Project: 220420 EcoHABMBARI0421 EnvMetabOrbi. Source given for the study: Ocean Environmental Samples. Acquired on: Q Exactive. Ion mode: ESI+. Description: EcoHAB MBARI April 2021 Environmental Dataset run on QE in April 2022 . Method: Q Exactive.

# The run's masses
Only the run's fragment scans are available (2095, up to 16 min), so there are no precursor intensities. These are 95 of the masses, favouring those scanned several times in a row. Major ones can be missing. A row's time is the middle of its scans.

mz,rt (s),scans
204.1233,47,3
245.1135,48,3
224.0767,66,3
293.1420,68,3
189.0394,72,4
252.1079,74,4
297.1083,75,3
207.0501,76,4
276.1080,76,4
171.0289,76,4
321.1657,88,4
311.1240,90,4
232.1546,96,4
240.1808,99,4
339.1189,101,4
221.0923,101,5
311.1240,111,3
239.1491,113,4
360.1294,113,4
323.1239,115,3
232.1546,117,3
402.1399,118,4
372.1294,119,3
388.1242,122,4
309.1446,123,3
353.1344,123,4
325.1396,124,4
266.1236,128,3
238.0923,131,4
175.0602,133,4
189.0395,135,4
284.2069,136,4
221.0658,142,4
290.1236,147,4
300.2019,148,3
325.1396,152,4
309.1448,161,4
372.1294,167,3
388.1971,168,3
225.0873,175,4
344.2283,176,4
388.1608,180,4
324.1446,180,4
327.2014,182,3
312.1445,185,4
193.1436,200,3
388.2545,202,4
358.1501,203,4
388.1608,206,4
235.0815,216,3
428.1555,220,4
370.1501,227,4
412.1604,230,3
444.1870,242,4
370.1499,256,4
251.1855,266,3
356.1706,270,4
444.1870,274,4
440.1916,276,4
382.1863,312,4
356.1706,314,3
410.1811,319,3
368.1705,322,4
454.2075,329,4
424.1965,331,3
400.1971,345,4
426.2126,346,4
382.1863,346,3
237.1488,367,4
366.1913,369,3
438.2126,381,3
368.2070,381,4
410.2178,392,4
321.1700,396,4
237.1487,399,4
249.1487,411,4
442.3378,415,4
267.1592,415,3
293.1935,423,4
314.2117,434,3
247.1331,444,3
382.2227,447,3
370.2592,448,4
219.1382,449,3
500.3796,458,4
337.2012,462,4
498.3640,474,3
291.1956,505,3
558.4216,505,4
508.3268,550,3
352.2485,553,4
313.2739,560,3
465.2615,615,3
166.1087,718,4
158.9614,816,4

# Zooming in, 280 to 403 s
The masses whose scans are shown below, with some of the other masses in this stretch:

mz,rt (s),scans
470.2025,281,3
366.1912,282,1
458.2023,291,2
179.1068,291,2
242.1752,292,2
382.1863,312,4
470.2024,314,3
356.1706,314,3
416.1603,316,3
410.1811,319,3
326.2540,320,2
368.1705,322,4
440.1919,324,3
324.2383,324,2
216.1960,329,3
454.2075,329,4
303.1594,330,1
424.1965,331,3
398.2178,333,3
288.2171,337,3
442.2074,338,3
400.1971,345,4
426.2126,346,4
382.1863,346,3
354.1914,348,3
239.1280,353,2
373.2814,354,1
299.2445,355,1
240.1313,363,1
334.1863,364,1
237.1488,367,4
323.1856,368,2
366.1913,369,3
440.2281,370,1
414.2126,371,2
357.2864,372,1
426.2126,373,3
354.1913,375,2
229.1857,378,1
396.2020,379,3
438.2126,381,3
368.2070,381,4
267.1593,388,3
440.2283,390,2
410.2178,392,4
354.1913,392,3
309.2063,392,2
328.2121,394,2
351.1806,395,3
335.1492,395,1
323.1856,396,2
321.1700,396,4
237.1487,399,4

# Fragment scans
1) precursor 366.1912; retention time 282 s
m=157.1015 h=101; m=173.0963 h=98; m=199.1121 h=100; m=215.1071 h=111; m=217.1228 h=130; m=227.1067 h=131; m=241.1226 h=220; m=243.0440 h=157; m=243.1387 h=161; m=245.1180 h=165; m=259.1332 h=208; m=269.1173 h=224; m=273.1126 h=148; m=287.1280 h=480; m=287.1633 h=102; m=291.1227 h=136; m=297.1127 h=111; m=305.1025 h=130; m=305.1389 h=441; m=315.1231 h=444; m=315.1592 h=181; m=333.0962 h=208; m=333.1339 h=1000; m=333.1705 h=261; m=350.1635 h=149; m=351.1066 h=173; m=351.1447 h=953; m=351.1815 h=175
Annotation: Ion C19H28NO6+, likely [M+NH4]+ of C19H24O6; structure open. Some main peaks are unassigned, so the spectrum may be mixed.

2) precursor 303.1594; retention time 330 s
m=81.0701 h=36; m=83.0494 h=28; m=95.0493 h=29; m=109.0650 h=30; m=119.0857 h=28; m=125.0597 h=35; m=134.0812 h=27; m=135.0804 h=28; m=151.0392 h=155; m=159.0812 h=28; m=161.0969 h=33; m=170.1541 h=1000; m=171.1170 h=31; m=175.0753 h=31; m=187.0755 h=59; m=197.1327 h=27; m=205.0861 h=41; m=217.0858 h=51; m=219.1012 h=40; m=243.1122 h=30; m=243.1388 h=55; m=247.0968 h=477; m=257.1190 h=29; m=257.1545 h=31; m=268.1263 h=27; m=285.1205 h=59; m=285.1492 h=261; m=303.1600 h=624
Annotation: The ion is C18H23O4+.

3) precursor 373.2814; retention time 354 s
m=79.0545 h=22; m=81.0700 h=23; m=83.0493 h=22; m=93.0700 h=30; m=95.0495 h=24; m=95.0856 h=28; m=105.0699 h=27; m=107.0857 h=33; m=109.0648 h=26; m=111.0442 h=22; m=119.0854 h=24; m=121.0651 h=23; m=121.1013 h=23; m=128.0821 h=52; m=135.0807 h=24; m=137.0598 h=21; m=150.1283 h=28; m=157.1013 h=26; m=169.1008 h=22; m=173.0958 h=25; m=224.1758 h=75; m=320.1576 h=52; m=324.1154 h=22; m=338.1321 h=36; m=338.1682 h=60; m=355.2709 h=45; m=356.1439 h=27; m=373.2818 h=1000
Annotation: Losses from the precursor: H2O to 355.2709. Small ions: 173.0958 C12H13O+, 157.1013 C12H13+, 150.1283 C10H16N+, 137.0598 C8H9O2+, 135.0807 C9H11O+, 128.0821 C5H10N3O+, 121.1013 C9H13+, 121.0651 C8H9O+, 119.0854 C9H11+, 111.0442 C6H7O2+, 109.0648 C7H9O+, 107.0857 C8H11+, 105.0699 C8H9+, 95.0856 C7H11+, 95.0495 C6H7O+, 93.0700 C7H9+, 83.0493 C5H7O+, 81.0700 C6H9+, 79.0545 C6H7+. No formula scored well. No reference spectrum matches.

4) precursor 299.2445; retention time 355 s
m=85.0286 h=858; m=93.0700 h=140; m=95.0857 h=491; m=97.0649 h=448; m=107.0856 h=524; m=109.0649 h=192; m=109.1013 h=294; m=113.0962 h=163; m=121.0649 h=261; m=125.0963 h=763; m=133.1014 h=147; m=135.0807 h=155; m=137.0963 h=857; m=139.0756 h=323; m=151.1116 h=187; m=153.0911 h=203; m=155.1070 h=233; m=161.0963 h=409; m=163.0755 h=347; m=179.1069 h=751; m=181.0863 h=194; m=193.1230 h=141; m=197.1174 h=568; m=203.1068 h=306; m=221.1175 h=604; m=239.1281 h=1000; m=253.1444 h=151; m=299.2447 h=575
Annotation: Small ions: 133.1014 C10H13+, 109.1013 C8H13+, 107.0856 C8H11+, 97.0649 C6H9O+, 95.0857 C7H11+, 93.0700 C7H9+, 85.0286 C4H5O2+. No formula scored well. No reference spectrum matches.

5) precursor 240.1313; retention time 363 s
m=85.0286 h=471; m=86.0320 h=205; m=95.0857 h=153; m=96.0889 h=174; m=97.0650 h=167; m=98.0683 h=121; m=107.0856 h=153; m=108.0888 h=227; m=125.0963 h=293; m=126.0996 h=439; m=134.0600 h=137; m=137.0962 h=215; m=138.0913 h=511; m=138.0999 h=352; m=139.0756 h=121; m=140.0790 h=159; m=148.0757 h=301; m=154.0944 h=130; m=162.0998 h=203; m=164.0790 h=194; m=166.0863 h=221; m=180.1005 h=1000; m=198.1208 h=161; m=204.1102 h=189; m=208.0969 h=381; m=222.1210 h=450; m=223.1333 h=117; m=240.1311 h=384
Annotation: The ion is C13H19O4+. What was isolated is the M+1 isotope of that ion.

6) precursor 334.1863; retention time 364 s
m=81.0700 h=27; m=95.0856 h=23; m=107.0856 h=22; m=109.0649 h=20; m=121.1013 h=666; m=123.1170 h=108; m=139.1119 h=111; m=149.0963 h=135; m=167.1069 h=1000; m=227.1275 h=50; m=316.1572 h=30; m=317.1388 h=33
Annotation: Ion C15H28NO7+, likely [M+NH4]+ of C15H24O7; structure open.
Peak formulas, by exact mass: m/z 121.1013 C9H13+ | m/z 123.1170 C9H15+ | m/z 139.1119 C9H15O+ (loss of C6H13NO6) | m/z 149.0963 C10H13O+ | m/z 167.1069 C10H15O2+ (loss of C5H13NO5) | m/z 227.1275 C12H19O4+ (loss of C3H9NO3)

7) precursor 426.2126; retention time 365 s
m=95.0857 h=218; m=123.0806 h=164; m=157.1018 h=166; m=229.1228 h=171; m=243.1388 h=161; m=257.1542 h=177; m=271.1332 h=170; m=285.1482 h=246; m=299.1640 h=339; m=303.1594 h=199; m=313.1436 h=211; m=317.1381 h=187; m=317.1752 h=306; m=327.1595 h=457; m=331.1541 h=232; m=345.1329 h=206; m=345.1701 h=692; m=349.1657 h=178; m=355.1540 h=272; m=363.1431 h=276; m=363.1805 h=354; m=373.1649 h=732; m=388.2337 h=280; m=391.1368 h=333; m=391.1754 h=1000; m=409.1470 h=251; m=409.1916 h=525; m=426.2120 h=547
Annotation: Ion C21H32NO8+, likely [M+NH4]+ of C21H28O8; structure open.
Peak formulas, by exact mass: m/z 95.0857 C7H11+ | m/z 123.0806 C8H11O+ | m/z 157.1018 C12H13+ | m/z 229.1228 C15H17O2+ (loss of C6H15NO6) | m/z 243.1388 C16H19O2+ (loss of C5H13NO6) | m/z 257.1542 C17H21O2+ (loss of C4H11NO6) | m/z 285.1482 C18H21O3+ | m/z 299.1640 C19H23O3+ | m/z 303.1594 C18H23O4+ (loss of C3H9NO4) | m/z 313.1436 C19H21O4+ | m/z 317.1381 C18H21O5+ | m/z 317.1752 C19H25O4+ (loss of C2H7NO4) | m/z 327.1595 C20H23O4+ | m/z 331.1541 C19H23O5+ | m/z 345.1329 C19H21O6+ | m/z 345.1701 C20H25O5+ | m/z 349.1657 C19H25O6+ (loss of C2H7NO2) | m/z 355.1540 C21H23O5+ | m/z 363.1805 C20H27O6+ (loss of CH5NO2) | m/z 373.1649 C21H25O6+ (loss of 2 H2O + NH3) | m/z 391.1754 C21H27O7+ (loss of H2O + NH3) | m/z 426.2120 C21H32NO8+ precursor

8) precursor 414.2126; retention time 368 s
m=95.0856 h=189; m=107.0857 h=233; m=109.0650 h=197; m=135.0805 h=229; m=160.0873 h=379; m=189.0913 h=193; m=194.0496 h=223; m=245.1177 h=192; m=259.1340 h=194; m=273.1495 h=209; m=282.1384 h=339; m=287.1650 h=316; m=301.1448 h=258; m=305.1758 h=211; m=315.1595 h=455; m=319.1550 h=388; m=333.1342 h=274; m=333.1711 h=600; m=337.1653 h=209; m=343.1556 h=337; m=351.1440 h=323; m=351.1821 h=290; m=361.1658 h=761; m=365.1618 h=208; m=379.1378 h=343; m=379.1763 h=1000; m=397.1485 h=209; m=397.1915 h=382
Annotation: Ion C20H32NO8+, likely [M+NH4]+ of C20H28O8; structure open.
Peak formulas, by exact mass: m/z 95.0856 C7H11+ | m/z 107.0857 C8H11+ | m/z 109.0650 C7H9O+ | m/z 135.0805 C9H11O+ | m/z 189.0913 C12H13O2+ | m/z 273.1495 C17H21O3+ | m/z 287.1650 C18H23O3+ | m/z 301.1448 C18H21O4+ | m/z 305.1758 C18H25O4+ (loss of C2H7NO4) | m/z 315.1595 C19H23O4+ | m/z 319.1550 C18H23O5+ | m/z 333.1342 C18H21O6+ | m/z 333.1711 C19H25O5+ | m/z 337.1653 C18H25O6+ (loss of C2H7NO2) | m/z 351.1440 C18H23O7+ | m/z 361.1658 C20H25O6+ (loss of 2 H2O + NH3) | m/z 379.1763 C20H27O7+ (loss of H2O + NH3)

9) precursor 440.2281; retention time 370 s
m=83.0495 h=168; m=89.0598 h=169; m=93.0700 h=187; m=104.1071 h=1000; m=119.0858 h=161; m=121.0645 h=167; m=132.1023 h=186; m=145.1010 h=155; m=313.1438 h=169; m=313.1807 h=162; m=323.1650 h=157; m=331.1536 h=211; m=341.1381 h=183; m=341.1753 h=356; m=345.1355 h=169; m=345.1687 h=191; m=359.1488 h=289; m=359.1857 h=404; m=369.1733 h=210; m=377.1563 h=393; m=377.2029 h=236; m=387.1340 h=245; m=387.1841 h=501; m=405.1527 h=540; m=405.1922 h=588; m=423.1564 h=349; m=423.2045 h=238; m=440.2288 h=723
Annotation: The ion is C22H34NO8+.
Peak formulas, by exact mass: m/z 83.0495 C5H7O+ | m/z 89.0598 C4H9O2+ | m/z 93.0700 C7H9+ | m/z 119.0858 C9H11+ | m/z 121.0645 C8H9O+ | m/z 145.1010 C11H13+ | m/z 313.1438 C19H21O4+ | m/z 313.1807 C20H25O3+ | m/z 323.1650 C21H23O3+ | m/z 331.1536 C19H23O5+ | m/z 341.1381 C20H21O5+ | m/z 341.1753 C21H25O4+ | m/z 359.1488 C20H23O6+ | m/z 359.1857 C21H27O5+ | m/z 405.1922 C22H29O7+ (loss of H2O + NH3) | m/z 440.2288 C22H34NO8+ precursor

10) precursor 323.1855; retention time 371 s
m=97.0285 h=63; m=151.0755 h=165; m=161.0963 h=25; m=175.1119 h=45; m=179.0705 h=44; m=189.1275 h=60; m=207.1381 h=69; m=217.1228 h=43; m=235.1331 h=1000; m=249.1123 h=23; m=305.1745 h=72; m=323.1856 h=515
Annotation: The ion is C18H27O5+.
Peak formulas, by exact mass: m/z 97.0285 C5H5O2+ | m/z 151.0755 C9H11O2+ (loss of C9H16O3) | m/z 175.1119 C12H15O+ (loss of C6H12O4) | m/z 179.0705 C10H11O3+ (loss of C8H16O2) | m/z 189.1275 C13H17O+ (loss of C5H10O4) | m/z 207.1381 C13H19O2+ (loss of C5H8O3) | m/z 217.1228 C14H17O2+ (loss of C4H10O3) | m/z 235.1331 C14H19O3+ (loss of C4H8O2) | m/z 305.1745 C18H25O4+ (loss of H2O) | m/z 323.1856 C18H27O5+ precursor

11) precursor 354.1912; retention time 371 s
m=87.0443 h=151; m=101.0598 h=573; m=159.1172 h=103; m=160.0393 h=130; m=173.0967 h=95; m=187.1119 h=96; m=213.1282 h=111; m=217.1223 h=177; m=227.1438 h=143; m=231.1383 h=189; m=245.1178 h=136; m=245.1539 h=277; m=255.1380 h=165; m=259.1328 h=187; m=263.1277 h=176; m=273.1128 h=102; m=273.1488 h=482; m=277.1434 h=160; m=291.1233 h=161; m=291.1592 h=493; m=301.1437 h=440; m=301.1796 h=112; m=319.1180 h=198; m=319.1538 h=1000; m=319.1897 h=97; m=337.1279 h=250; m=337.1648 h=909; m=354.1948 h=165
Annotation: Ion C18H28NO6+, likely [M+NH4]+ of C18H24O6; structure open.
Peak formulas, by exact mass: m/z 87.0443 C4H7O2+ | m/z 101.0598 C5H9O2+ | m/z 159.1172 C12H15+ (loss of C6H13NO6) | m/z 160.0393 C9H6NO2+ | m/z 173.0967 C12H13O+ (loss of C6H15NO5) | m/z 187.1119 C13H15O+ (loss of C5H13NO5) | m/z 213.1282 C15H17O+ | m/z 217.1223 C14H17O2+ (loss of C4H11NO4) | m/z 227.1438 C16H19O+ | m/z 231.1383 C15H19O2+ (loss of C3H9NO4) | m/z 245.1178 C15H17O3+ | m/z 245.1539 C16H21O2+ (loss of C2H7NO4) | m/z 255.1380 C17H19O2+ | m/z 259.1328 C16H19O3+ | m/z 263.1277 C15H19O4+ (loss of C3H9NO2) | m/z 273.1128 C16H17O4+ | m/z 273.1488 C17H21O3+ | m/z 277.1434 C16H21O4+ (loss of C2H7NO2) | m/z 291.1233 C16H19O5+ | m/z 291.1592 C17H23O4+ (loss of CH5NO2) | m/z 301.1437 C18H21O4+ (loss of 2 H2O + NH3) | m/z 319.1538 C18H23O5+ (loss of H2O + NH3) | m/z 337.1648 C18H25O6+ (loss of NH3) | m/z 354.1948 C18H28NO6+ precursor

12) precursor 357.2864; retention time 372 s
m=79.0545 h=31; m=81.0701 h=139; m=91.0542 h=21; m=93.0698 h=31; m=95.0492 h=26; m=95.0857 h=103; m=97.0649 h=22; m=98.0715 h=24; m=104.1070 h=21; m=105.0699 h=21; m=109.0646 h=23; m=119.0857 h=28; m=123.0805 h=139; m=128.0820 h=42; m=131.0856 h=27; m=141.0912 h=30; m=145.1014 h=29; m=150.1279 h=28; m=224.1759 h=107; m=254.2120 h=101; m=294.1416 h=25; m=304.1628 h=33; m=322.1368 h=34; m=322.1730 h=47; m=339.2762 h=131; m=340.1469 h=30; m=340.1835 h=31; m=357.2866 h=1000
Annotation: Ion formula probably C18H37N4O3+. This spectrum alone may not be enough to confirm it.
Chance of each structure for C18H36N4O3 [M+H]+: 13% NCCCCCC(=O)NCCCCCC(=O)NCCCCCC(N)=O (in silico) | 87% other
Peak formulas, by exact mass: m/z 79.0545 C6H7+ | m/z 81.0701 C6H9+ | m/z 91.0542 C7H7+ | m/z 93.0698 C7H9+ | m/z 95.0492 C6H7O+ | m/z 95.0857 C7H11+ | m/z 97.0649 C6H9O+ | m/z 98.0715 C4H8N3+ | m/z 104.1070 C5H14NO+ | m/z 105.0699 C8H9+ | m/z 109.0646 C7H9O+ | m/z 119.0857 C9H11+ | m/z 123.0805 C8H11O+ | m/z 128.0820 C5H10N3O+ | m/z 131.0856 C10H11+ | m/z 141.0912 C8H13O2+ | m/z 145.1014 C11H13+ | m/z 150.1279 C10H16N+ | m/z 224.1759 C12H22N3O+ (loss of C6H15NO2) | m/z 254.2120 C15H28NO2+ (loss of C3H9N3O) | m/z 339.2762 C18H35N4O2+ (loss of H2O) | m/z 357.2866 C18H37N4O3+ precursor

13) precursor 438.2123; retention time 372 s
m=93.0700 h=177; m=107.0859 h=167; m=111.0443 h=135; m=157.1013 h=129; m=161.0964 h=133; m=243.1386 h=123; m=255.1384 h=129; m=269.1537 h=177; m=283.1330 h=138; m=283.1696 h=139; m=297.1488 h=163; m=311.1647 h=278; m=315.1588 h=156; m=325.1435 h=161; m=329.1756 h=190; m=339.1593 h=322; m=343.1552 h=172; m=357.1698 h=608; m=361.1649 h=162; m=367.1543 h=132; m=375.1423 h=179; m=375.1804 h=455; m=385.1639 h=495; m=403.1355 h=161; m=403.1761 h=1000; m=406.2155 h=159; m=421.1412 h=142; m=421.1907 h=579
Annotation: Ion C22H32NO8+, likely [M+NH4]+ of C22H28O8; structure open.
Peak formulas, by exact mass: m/z 93.0700 C7H9+ | m/z 107.0859 C8H11+ | m/z 111.0443 C6H7O2+ | m/z 157.1013 C12H13+ | m/z 161.0964 C11H13O+ | m/z 243.1386 C16H19O2+ (loss of C6H13NO6) | m/z 255.1384 C17H19O2+ (loss of C5H13NO6) | m/z 269.1537 C18H21O2+ (loss of C4H11NO6) | m/z 283.1696 C19H23O2+ (loss of C3H9NO6) | m/z 297.1488 C19H21O3+ | m/z 311.1647 C20H23O3+ | m/z 315.1588 C19H23O4+ (loss of C3H9NO4) | m/z 325.1435 C20H21O4+ | m/z 329.1756 C20H25O4+ (loss of C2H7NO4) | m/z 339.1593 C21H23O4+ | m/z 343.1552 C20H23O5+ | m/z 357.1698 C21H25O5+ | m/z 361.1649 C20H25O6+ (loss of C2H7NO2) | m/z 367.1543 C22H23O5+ | m/z 375.1804 C21H27O6+ (loss of CH5NO2) | m/z 385.1639 C22H25O6+ (loss of 2 H2O + NH3) | m/z 403.1761 C22H27O7+ (loss of H2O + NH3)

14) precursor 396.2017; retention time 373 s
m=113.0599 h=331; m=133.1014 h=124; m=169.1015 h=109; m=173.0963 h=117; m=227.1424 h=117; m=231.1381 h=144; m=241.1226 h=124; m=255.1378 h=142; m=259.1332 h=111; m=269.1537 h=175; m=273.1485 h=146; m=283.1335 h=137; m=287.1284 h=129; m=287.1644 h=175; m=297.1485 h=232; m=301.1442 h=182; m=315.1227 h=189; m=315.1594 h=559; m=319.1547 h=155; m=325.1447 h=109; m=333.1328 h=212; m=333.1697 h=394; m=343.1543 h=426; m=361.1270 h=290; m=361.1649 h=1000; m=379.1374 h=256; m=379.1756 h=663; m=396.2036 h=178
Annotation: Ion C20H30NO7+, likely [M+NH4]+ of C20H26O7; structure open.
Peak formulas, by exact mass: m/z 113.0599 C6H9O2+ | m/z 133.1014 C10H13+ | m/z 169.1015 C13H13+ | m/z 173.0963 C12H13O+ | m/z 227.1424 C16H19O+ (loss of C4H11NO6) | m/z 231.1381 C15H19O2+ (loss of C5H11NO5) | m/z 255.1378 C17H19O2+ | m/z 259.1332 C16H19O3+ (loss of C4H11NO4) | m/z 269.1537 C18H21O2+ | m/z 273.1485 C17H21O3+ (loss of C3H9NO4) | m/z 283.1335 C18H19O3+ | m/z 287.1284 C17H19O4+ | m/z 287.1644 C18H23O3+ (loss of C2H7NO4) | m/z 297.1485 C19H21O3+ | m/z 301.1442 C18H21O4+ | m/z 315.1227 C18H19O5+ | m/z 315.1594 C19H23O4+ | m/z 319.1547 C18H23O5+ (loss of C2H7NO2) | m/z 325.1447 C20H21O4+ | m/z 333.1328 C18H21O6+ | m/z 333.1697 C19H25O5+ (loss of CH5NO2) | m/z 343.1543 C20H23O5+ (loss of 2 H2O + NH3) | m/z 361.1649 C20H25O6+ (loss of H2O + NH3) | m/z 379.1756 C20H27O7+ (loss of NH3) | m/z 396.2036 C20H30NO7+ precursor

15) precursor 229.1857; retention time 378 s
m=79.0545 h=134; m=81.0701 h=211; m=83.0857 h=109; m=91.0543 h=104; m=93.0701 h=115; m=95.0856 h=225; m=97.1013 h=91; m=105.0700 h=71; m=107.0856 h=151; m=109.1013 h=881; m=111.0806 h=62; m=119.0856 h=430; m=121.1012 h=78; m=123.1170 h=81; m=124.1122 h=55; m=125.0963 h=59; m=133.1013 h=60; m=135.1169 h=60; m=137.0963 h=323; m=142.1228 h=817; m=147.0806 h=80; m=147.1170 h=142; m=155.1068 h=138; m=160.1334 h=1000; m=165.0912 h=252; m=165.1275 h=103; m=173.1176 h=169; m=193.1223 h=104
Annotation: No formula scored well. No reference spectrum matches.

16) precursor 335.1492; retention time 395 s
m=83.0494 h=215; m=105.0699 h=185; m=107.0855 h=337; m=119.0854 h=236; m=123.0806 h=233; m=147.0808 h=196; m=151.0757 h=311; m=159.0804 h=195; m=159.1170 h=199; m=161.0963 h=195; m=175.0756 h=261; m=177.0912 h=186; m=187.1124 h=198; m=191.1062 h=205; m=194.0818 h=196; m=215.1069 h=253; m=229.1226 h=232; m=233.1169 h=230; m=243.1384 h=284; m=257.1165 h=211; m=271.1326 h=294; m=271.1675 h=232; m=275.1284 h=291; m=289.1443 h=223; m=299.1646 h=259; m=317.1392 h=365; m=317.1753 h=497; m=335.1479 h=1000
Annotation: The ion is C18H23O6+.
Peak formulas, by exact mass: m/z 83.0494 C5H7O+ | m/z 105.0699 C8H9+ | m/z 107.0855 C8H11+ | m/z 119.0854 C9H11+ | m/z 123.0806 C8H11O+ | m/z 147.0808 C10H11O+ (loss of C8H12O5) | m/z 151.0757 C9H11O2+ (loss of C9H12O4) | m/z 159.0804 C11H11O+ (loss of C7H12O5) | m/z 159.1170 C12H15+ (loss of C6H8O6) | m/z 161.0963 C11H13O+ (loss of C7H10O5) | m/z 175.0756 C11H11O2+ (loss of C7H12O4) | m/z 177.0912 C11H13O2+ (loss of C7H10O4) | m/z 187.1124 C13H15O+ (loss of C5H8O5) | m/z 191.1062 C12H15O2+ (loss of C6H8O4) | m/z 215.1069 C14H15O2+ (loss of C4H8O4) | m/z 229.1226 C15H17O2+ (loss of C3H6O4) | m/z 233.1169 C14H17O3+ (loss of C4H6O3) | m/z 243.1384 C16H19O2+ (loss of C2H4O4) | m/z 271.1326 C17H19O3+ (loss of CH2O2 + H2O) | m/z 275.1284 C16H19O4+ (loss of C2H4O2) | m/z 289.1443 C17H21O4+ (loss of CH2O2) | m/z 317.1392 C18H21O5+ (loss of H2O) | m/z 335.1479 C18H23O6+ precursor

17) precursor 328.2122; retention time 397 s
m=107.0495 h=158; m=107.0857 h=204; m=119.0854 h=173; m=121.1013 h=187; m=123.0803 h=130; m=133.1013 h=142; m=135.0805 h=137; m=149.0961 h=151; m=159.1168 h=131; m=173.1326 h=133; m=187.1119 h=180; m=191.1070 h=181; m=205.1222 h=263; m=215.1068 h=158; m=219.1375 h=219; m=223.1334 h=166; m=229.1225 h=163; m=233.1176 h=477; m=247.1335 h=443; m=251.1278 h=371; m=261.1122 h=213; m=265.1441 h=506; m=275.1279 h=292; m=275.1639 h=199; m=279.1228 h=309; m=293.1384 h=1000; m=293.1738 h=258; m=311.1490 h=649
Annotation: Ion C17H30NO5+, likely [M+NH4]+ of C17H26O5; structure open.
Peak formulas, by exact mass: m/z 107.0495 C7H7O+ | m/z 107.0857 C8H11+ | m/z 119.0854 C9H11+ | m/z 121.1013 C9H13+ | m/z 123.0803 C8H11O+ | m/z 133.1013 C10H13+ (loss of C7H17NO5) | m/z 135.0805 C9H11O+ (loss of C8H19NO4) | m/z 149.0961 C10H13O+ (loss of C7H17NO4) | m/z 159.1168 C12H15+ | m/z 173.1326 C13H17+ | m/z 215.1068 C14H15O2+ | m/z 219.1375 C14H19O2+ | m/z 223.1334 C13H19O3+ (loss of C4H11NO2) | m/z 229.1225 C15H17O2+ | m/z 233.1176 C14H17O3+ | m/z 247.1335 C15H19O3+ | m/z 251.1278 C14H19O4+ | m/z 265.1441 C15H21O4+ | m/z 275.1639 C17H23O3+ (loss of 2 H2O + NH3)

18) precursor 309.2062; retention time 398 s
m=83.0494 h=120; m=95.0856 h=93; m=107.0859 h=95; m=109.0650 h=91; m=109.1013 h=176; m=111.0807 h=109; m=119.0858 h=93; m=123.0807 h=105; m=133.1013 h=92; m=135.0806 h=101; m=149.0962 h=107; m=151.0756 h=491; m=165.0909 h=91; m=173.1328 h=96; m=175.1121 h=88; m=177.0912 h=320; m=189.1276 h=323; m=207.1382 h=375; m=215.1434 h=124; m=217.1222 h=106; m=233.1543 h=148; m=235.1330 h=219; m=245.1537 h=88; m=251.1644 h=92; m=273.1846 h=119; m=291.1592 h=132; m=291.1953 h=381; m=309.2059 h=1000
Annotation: The ion is C18H29O4+. This scan alone may not settle the call.
Peak formulas, by exact mass: m/z 83.0494 C5H7O+ | m/z 95.0856 C7H11+ | m/z 107.0859 C8H11+ | m/z 109.0650 C7H9O+ | m/z 109.1013 C8H13+ | m/z 111.0807 C7H11O+ (loss of C11H18O3) | m/z 119.0858 C9H11+ (loss of C9H18O4) | m/z 123.0807 C8H11O+ (loss of C10H18O3) | m/z 133.1013 C10H13+ (loss of C8H16O4) | m/z 135.0806 C9H11O+ (loss of C9H18O3) | m/z 149.0962 C10H13O+ (loss of C8H16O3) | m/z 151.0756 C9H11O2+ (loss of C9H18O2) | m/z 165.0909 C10H13O2+ (loss of C8H16O2) | m/z 173.1328 C13H17+ (loss of C5H12O4) | m/z 175.1121 C12H15O+ (loss of C6H14O3) | m/z 177.0912 C11H13O2+ (loss of C7H16O2) | m/z 189.1276 C13H17O+ (loss of C5H12O3) | m/z 207.1382 C13H19O2+ (loss of C5H10O2) | m/z 215.1434 C15H19O+ | m/z 233.1543 C15H21O2+ (loss of C3H8O2) | m/z 235.1330 C14H19O3+ (loss of C4H10O) | m/z 245.1537 C16H21O2+ | m/z 251.1644 C15H23O3+ (loss of C3H6O) | m/z 273.1846 C18H25O2+ (loss of 2 H2O) | m/z 291.1953 C18H27O3+ (loss of H2O) | m/z 309.2059 C18H29O4+ precursor

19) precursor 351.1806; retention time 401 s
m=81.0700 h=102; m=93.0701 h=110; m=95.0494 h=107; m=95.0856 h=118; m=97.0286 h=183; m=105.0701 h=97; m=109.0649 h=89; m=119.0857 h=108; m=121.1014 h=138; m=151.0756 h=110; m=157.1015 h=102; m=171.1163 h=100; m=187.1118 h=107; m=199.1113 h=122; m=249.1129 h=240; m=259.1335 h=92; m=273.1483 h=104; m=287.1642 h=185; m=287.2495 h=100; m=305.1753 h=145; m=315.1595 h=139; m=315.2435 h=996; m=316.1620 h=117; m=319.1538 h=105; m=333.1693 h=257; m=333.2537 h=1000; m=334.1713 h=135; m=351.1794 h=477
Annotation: Ion formula probably C19H27O6+.
Peak formulas, by exact mass: m/z 81.0700 C6H9+ | m/z 93.0701 C7H9+ | m/z 95.0494 C6H7O+ | m/z 95.0856 C7H11+ | m/z 97.0286 C5H5O2+ | m/z 105.0701 C8H9+ | m/z 109.0649 C7H9O+ | m/z 119.0857 C9H11+ | m/z 121.1014 C9H13+ | m/z 151.0756 C9H11O2+ | m/z 157.1015 C12H13+ (loss of C7H14O6) | m/z 171.1163 C13H15+ (loss of C6H12O6) | m/z 187.1118 C13H15O+ (loss of C6H12O5) | m/z 199.1113 C14H15O+ (loss of C5H12O5) | m/z 249.1129 C14H17O4+ (loss of C5H10O2) | m/z 259.1335 C16H19O3+ (loss of C3H8O3) | m/z 273.1483 C17H21O3+ (loss of C2H6O3) | m/z 287.1642 C18H23O3+ (loss of CH2O2 + H2O) | m/z 305.1753 C18H25O4+ (loss of CH2O2) | m/z 315.1595 C19H23O4+ (loss of 2 H2O) | m/z 319.1538 C18H23O5+ (loss of CH4O) | m/z 333.1693 C19H25O5+ (loss of H2O) | m/z 351.1794 C19H27O6+ precursor

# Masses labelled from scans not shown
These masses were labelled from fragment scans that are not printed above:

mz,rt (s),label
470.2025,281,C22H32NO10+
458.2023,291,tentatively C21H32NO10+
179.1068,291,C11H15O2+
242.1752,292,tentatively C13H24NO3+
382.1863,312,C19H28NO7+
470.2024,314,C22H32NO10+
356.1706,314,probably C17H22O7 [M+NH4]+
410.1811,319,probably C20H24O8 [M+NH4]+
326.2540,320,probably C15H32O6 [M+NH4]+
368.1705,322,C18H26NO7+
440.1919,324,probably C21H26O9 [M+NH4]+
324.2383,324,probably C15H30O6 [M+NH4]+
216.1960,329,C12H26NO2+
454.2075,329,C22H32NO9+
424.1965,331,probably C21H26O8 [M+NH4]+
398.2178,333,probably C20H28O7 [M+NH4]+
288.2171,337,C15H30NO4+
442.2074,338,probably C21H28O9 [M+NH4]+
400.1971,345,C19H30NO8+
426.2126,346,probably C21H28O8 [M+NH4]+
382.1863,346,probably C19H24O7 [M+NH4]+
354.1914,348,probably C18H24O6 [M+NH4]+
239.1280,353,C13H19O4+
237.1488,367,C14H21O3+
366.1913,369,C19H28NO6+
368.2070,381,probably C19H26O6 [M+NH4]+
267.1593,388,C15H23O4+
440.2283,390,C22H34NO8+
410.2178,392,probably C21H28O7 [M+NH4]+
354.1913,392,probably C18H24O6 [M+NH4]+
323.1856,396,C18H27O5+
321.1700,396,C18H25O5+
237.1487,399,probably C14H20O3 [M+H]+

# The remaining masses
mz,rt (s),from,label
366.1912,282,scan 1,probably C19H24O6 [M+NH4]+ (the spectrum may be mixed)
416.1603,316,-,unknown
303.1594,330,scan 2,probably C18H23O4+
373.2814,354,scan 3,unknown
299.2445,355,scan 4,unknown
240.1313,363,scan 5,perhaps an isotope peak of C13H19O4+
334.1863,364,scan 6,probably C15H24O7 [M+NH4]+
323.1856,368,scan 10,C18H27O5+
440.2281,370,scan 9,C22H34NO8+
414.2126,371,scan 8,probably C20H28O8 [M+NH4]+
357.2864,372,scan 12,tentatively C18H37N4O3+
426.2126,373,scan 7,probably C21H28O8 [M+NH4]+
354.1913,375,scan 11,probably C18H24O6 [M+NH4]+
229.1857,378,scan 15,unknown
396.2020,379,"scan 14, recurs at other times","probably C20H26O7 [M+NH4]+ (perhaps background, or a peak's tail)"
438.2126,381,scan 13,probably C22H28O8 [M+NH4]+
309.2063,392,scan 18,probably C18H29O4+
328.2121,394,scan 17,probably C17H26O5 [M+NH4]+
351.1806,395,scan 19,tentatively C19H27O6+
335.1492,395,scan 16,C18H23O6+